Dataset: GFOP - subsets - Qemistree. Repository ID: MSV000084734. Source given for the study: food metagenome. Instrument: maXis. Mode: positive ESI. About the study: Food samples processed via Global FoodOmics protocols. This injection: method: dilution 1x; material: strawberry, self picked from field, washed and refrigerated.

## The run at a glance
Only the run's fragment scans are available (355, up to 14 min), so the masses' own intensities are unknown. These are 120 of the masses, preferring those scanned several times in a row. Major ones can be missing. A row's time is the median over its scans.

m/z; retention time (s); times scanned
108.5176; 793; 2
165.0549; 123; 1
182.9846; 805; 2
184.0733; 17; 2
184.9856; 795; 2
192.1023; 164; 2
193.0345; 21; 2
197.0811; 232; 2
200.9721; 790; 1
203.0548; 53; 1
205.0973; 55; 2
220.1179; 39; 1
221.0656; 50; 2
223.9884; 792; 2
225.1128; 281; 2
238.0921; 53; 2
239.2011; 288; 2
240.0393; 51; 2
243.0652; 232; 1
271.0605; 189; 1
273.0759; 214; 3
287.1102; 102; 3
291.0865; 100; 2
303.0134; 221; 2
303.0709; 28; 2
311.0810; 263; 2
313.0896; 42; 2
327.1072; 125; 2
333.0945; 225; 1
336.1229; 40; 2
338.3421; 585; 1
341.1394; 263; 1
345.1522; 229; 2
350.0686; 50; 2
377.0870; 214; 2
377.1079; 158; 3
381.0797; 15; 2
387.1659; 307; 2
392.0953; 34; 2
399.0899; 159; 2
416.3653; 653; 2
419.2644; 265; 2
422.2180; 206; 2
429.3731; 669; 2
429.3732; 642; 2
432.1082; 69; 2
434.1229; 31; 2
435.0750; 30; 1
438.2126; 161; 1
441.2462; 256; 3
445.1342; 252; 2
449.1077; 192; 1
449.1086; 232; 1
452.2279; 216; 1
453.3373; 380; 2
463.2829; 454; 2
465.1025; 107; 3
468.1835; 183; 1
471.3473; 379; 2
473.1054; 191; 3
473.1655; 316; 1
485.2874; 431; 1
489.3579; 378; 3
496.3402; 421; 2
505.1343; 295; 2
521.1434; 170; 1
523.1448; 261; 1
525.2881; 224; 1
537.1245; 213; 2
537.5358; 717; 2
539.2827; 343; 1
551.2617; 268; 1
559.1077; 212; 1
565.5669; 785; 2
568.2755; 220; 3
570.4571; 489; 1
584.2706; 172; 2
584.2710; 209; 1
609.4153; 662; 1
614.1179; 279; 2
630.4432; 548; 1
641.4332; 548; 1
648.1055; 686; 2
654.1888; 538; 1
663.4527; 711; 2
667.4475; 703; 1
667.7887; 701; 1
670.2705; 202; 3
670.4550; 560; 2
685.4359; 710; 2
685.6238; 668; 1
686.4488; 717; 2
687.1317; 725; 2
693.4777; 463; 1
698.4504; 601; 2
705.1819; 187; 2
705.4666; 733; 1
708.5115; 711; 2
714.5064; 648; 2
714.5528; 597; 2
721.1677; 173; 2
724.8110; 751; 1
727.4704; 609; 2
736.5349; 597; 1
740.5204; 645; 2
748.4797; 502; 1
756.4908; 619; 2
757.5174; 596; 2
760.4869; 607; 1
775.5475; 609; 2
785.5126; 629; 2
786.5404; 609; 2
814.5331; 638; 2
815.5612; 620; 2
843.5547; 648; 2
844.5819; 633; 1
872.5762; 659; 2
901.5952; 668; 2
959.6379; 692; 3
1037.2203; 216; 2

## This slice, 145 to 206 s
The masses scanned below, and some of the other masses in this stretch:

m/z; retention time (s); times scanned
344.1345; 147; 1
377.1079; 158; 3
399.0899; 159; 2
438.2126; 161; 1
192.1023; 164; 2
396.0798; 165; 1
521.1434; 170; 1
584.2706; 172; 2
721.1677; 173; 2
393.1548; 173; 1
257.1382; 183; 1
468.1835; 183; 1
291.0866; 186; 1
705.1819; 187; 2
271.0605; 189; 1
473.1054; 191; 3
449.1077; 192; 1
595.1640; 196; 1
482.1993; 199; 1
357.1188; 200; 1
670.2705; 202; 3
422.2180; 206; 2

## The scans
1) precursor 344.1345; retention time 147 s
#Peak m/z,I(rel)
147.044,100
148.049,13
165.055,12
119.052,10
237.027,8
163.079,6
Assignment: Tentatively Coumaroyl Hexoside, O=C(C=Cc1ccc(O)cc1)OC1OC(CO)C(O)C(O)C1O or a related isomer (C15H18O8, [M+NH4]+).
Peaks: 165.055 = C9H9O3+; 147.044 = C9H7O2+

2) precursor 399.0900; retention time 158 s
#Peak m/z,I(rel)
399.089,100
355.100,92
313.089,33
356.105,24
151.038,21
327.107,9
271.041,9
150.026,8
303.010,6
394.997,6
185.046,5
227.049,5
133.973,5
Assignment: C15H20NaO11+; most likely C15H20O11 as [M+Na]+. No structure assigned. This ion alone may not settle the call.
Peaks: 399.089 = C15H20NaO11+ (precursor); 355.100 = C14H20NaO9+ loss of CO2; 313.089 = C12H18NaO8+ loss of C3H2O3; 151.038 = C6H8NaO3+

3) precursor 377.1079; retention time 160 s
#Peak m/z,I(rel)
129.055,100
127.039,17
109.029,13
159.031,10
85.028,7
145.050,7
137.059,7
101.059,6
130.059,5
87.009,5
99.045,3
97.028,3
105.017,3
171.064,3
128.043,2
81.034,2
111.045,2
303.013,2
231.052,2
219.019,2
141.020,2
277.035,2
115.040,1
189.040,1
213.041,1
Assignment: Comes out with scan 2, and the two masses fit one molecule, C15H20O11, as [M+Na]+ there and [M+H]+ here. Tentatively Furaneol 4-(6-malonylglucoside), CC1=C(OC2OC(COC(=O)CC(=O)O)C(O)C(O)C2O)C(=O)C(C)O1 or a related isomer (C15H20O11, [M+H]+).
Peaks: 145.050 = C6H9O4+; 137.059 = C8H9O2+; 129.055 = C6H9O3+; 127.039 = C6H7O3+; 109.029 = C6H5O2+; 101.059 = C5H9O2+; 85.028 = C4H5O2+

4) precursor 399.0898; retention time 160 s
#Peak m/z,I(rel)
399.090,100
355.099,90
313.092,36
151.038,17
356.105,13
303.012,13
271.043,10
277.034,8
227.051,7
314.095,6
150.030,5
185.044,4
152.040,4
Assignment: Appears at about the same time as scan 3, and the two masses fit one molecule, C15H20O11, as [M+H]+ there and [M+Na]+ here. Tentatively Furaneol 4-(6-malonylglucoside), CC1=C(OC2OC(COC(=O)CC(=O)O)C(O)C(O)C2O)C(=O)C(C)O1 or a related isomer (C15H20O11, [M+Na]+).
Peaks: 399.090 = C15H20NaO11+ (precursor); 355.099 = C14H20NaO9+ loss of CO2; 313.092 = C14H17O8+ loss of CH3NaO3; 277.034 = C13H9O7+; 271.043 = C9H12NaO8+; 185.044 = C8H9O5+; 151.038 = C8H7O3+

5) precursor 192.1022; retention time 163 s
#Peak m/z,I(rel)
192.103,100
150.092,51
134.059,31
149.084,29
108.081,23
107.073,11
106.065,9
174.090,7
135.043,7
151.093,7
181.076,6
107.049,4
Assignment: Composition C11H14NO2+; not identified further. Likely class: Pyridines and derivatives.
Peaks: 192.103 = C11H14NO2+ (precursor); 150.092 = C9H12NO+ loss of C2H2O; 149.084 = C9H11NO+•; 134.059 = C8H8NO+ loss of C3H6O; 108.081 = C7H10N+ loss of C4H4O2; 107.073 = C7H9N+•; 107.049 = C7H7O+ loss of C4H7NO; 106.065 = C7H8N+ loss of C4H6O2

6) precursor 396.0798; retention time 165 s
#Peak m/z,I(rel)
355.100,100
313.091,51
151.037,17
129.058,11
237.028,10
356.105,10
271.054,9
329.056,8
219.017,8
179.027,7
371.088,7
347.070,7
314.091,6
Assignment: Candidate ion formulas, none certain: C15H20FKN3O4S+, score 0.44.

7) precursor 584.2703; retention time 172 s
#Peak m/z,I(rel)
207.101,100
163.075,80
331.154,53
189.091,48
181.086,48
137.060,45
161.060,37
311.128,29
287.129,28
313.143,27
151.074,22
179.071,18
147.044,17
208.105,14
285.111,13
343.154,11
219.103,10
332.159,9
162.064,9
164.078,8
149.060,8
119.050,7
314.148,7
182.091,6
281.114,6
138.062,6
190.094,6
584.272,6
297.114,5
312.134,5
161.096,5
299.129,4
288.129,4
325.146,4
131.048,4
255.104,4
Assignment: C28H42NO12+; most likely C28H38O12 as [M+NH4]+. No structure assigned.
Peaks: 584.272 = C28H42NO12+ (precursor); 343.154 = C20H23O5+; 331.154 = C19H23O5+; 313.143 = C19H21O4+; 311.128 = C19H19O4+; 299.129 = C18H19O4+; 287.129 = C17H19O4+; 219.103 = C13H15O3+; 207.101 = C12H15O3+; 189.091 = C12H13O2+; 181.086 = C10H13O3+; 179.071 = C10H11O3+; 163.075 = C10H11O2+; 161.096 = C11H13O+; 161.060 = C10H9O2+; 149.060 = C9H9O2+; 147.044 = C9H7O2+; 137.060 = C8H9O2+; 119.050 = C8H7O+

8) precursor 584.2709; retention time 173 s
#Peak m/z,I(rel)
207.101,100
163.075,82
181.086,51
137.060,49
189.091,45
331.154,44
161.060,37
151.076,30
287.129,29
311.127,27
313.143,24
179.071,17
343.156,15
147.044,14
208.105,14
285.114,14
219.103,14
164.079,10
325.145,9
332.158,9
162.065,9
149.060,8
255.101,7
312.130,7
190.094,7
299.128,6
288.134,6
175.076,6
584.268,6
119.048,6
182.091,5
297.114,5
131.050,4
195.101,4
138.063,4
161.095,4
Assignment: C28H42NO12+; most likely C28H38O12 as [M+NH4]+. No structure assigned.
Peaks: 584.268 = C28H42NO12+ (precursor); 331.154 = C19H23O5+; 313.143 = C19H21O4+; 311.127 = C19H19O4+; 299.128 = C18H19O4+; 287.129 = C17H19O4+; 255.101 = C16H15O3+; 207.101 = C12H15O3+; 189.091 = C12H13O2+; 181.086 = C10H13O3+; 179.071 = C10H11O3+; 175.076 = C11H11O2+; 163.075 = C10H11O2+; 161.060 = C10H9O2+; 151.076 = C9H11O2+; 149.060 = C9H9O2+; 147.044 = C9H7O2+; 137.060 = C8H9O2+; 131.050 = C9H7O+

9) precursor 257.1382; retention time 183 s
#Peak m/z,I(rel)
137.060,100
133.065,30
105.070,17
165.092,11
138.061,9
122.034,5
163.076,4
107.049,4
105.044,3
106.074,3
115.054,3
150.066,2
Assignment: C13H21O5+; most likely C13H20O5 as [M+H]+. No structure assigned.
Peaks: 165.092 = C10H13O2+ loss of C3H8O3; 163.076 = C10H11O2+; 137.060 = C8H9O2+; 133.065 = C9H9O+; 105.070 = C8H9+
Chance of each structure for C13H20O5 [M+H]+: 2-[4-(3-Hydroxypropyl)-2-methoxyphenoxy]-1,3-propanediol, COc1cc(CCCO)ccc1OC(CO)CO (0.50); something else (0.50)

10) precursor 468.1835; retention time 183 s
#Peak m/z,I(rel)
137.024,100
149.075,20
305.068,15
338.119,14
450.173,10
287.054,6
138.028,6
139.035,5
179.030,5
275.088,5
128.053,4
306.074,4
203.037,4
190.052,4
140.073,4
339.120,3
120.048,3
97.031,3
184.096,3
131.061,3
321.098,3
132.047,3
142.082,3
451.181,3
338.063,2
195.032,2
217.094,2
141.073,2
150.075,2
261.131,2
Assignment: Mass differences fit H2O to 450.173. Candidate ion formulas, none certain: C18H34N3O7S2+, score 0.13.

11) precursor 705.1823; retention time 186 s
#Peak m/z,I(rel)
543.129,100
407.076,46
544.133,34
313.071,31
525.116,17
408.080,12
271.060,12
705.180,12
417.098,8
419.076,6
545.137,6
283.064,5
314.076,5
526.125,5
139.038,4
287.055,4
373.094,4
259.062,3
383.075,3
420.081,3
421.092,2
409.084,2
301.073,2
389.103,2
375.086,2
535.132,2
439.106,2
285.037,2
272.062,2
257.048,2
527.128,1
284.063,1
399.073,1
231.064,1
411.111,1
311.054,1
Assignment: Composition C36H33O15+; not identified further.
Peaks: 705.180 = C36H33O15+ (precursor); 543.129 = C30H23O10+; 525.116 = C30H21O9+; 419.076 = C23H15O8+; 417.098 = C24H17O7+; 407.076 = C22H15O8+; 313.071 = C17H13O6+; 271.060 = C15H11O5+; 139.038 = C7H7O3+

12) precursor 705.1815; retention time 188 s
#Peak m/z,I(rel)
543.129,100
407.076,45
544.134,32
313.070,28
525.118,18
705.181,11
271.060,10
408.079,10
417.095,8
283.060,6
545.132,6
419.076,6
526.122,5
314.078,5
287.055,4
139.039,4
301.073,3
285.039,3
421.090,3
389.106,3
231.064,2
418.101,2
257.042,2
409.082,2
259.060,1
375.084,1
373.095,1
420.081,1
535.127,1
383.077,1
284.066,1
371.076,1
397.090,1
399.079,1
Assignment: Composition C36H33O15+; not identified further.
Peaks: 705.181 = C36H33O15+ (precursor); 543.129 = C30H23O10+; 525.118 = C30H21O9+; 419.076 = C23H15O8+; 407.076 = C22H15O8+; 313.070 = C17H13O6+; 283.060 = C16H11O5+; 271.060 = C15H11O5+

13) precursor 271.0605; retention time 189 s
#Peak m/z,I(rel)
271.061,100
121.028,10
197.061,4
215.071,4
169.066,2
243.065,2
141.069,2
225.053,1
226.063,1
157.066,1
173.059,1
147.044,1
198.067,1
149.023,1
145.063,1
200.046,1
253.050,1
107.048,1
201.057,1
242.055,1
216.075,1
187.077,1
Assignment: Composition C15H11O5+; not identified further. Likely class: Flavonoids.
Peaks: 271.061 = C15H11O5+ (precursor); 253.050 = C15H9O4+ loss of H2O; 243.065 = C14H11O4+ loss of CO; 226.063 = C14H10O3+•; 215.071 = C13H11O3+ loss of C2O2; 197.061 = C13H9O2+ loss of C2H2O3; 173.059 = C11H9O2+ loss of C4H2O3; 157.066 = C11H9O+; 149.023 = C8H5O3+; 147.044 = C9H7O2+; 141.069 = C11H9+; 121.028 = C7H5O2+

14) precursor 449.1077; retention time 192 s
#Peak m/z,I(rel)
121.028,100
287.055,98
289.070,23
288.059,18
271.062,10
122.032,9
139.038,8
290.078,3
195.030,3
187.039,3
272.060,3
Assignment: Composition C21H21O11+; not identified further. Likely class: Flavonoids.
Peaks: 289.070 = C15H13O6+; 287.055 = C15H11O6+; 139.038 = C7H7O3+; 121.028 = C7H5O2+

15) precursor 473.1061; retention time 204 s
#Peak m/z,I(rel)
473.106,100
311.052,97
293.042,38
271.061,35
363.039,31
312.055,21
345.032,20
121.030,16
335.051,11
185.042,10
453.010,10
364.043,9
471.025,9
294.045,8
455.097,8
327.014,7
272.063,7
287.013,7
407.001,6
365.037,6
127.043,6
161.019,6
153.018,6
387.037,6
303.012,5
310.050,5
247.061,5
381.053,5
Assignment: C21H22NaO11+; most likely C21H22O11 as [M+Na]+. No structure assigned.
Peaks: 473.106 = C21H22NaO11+ (precursor); 455.097 = C21H20NaO10+ loss of H2O; 335.051 = C17H12NaO6+; 311.052 = C15H12NaO6+; 303.012 = C12H8NaO8+; 293.042 = C15H10NaO5+; 271.061 = C15H11O5+; 247.061 = C13H11O5+; 185.042 = C6H10NaO5+; 153.018 = C7H5O4+

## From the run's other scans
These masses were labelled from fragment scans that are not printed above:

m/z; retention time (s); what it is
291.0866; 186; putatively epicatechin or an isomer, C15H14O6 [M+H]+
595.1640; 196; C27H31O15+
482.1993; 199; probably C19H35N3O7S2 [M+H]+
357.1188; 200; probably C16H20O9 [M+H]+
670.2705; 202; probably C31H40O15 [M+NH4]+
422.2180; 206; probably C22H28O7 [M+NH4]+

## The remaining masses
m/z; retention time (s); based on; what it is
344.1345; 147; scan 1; tentatively Coumaroyl Hexoside or an isomer, C15H18O8 [M+NH4]+
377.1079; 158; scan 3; tentatively Furaneol 4-(6-malonylglucoside) or an isomer, C15H20O11 [M+H]+
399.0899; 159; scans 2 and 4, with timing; probably [M+Na]+ of the molecule that gives 377.1079 (tentatively Furaneol 4-(6-malonylglucoside) or an isomer)
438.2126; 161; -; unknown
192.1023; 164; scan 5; C11H14NO2+
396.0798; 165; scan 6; unknown
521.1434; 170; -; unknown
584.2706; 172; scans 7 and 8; probably C28H38O12 [M+NH4]+
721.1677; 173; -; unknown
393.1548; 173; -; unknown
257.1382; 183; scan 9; probably C13H20O5 [M+H]+
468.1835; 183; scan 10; unknown
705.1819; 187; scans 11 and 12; C36H33O15+
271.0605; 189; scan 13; C15H11O5+
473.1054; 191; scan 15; probably C21H22O11 [M+Na]+
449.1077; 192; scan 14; C21H21O11+

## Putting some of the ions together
- At 158 s, 2 masses probably come from one molecule, tentatively Furaneol 4-(6-malonylglucoside) or an isomer (C15H20O11): 377.1079 [M+H]+ and 399.0899 [M+Na]+.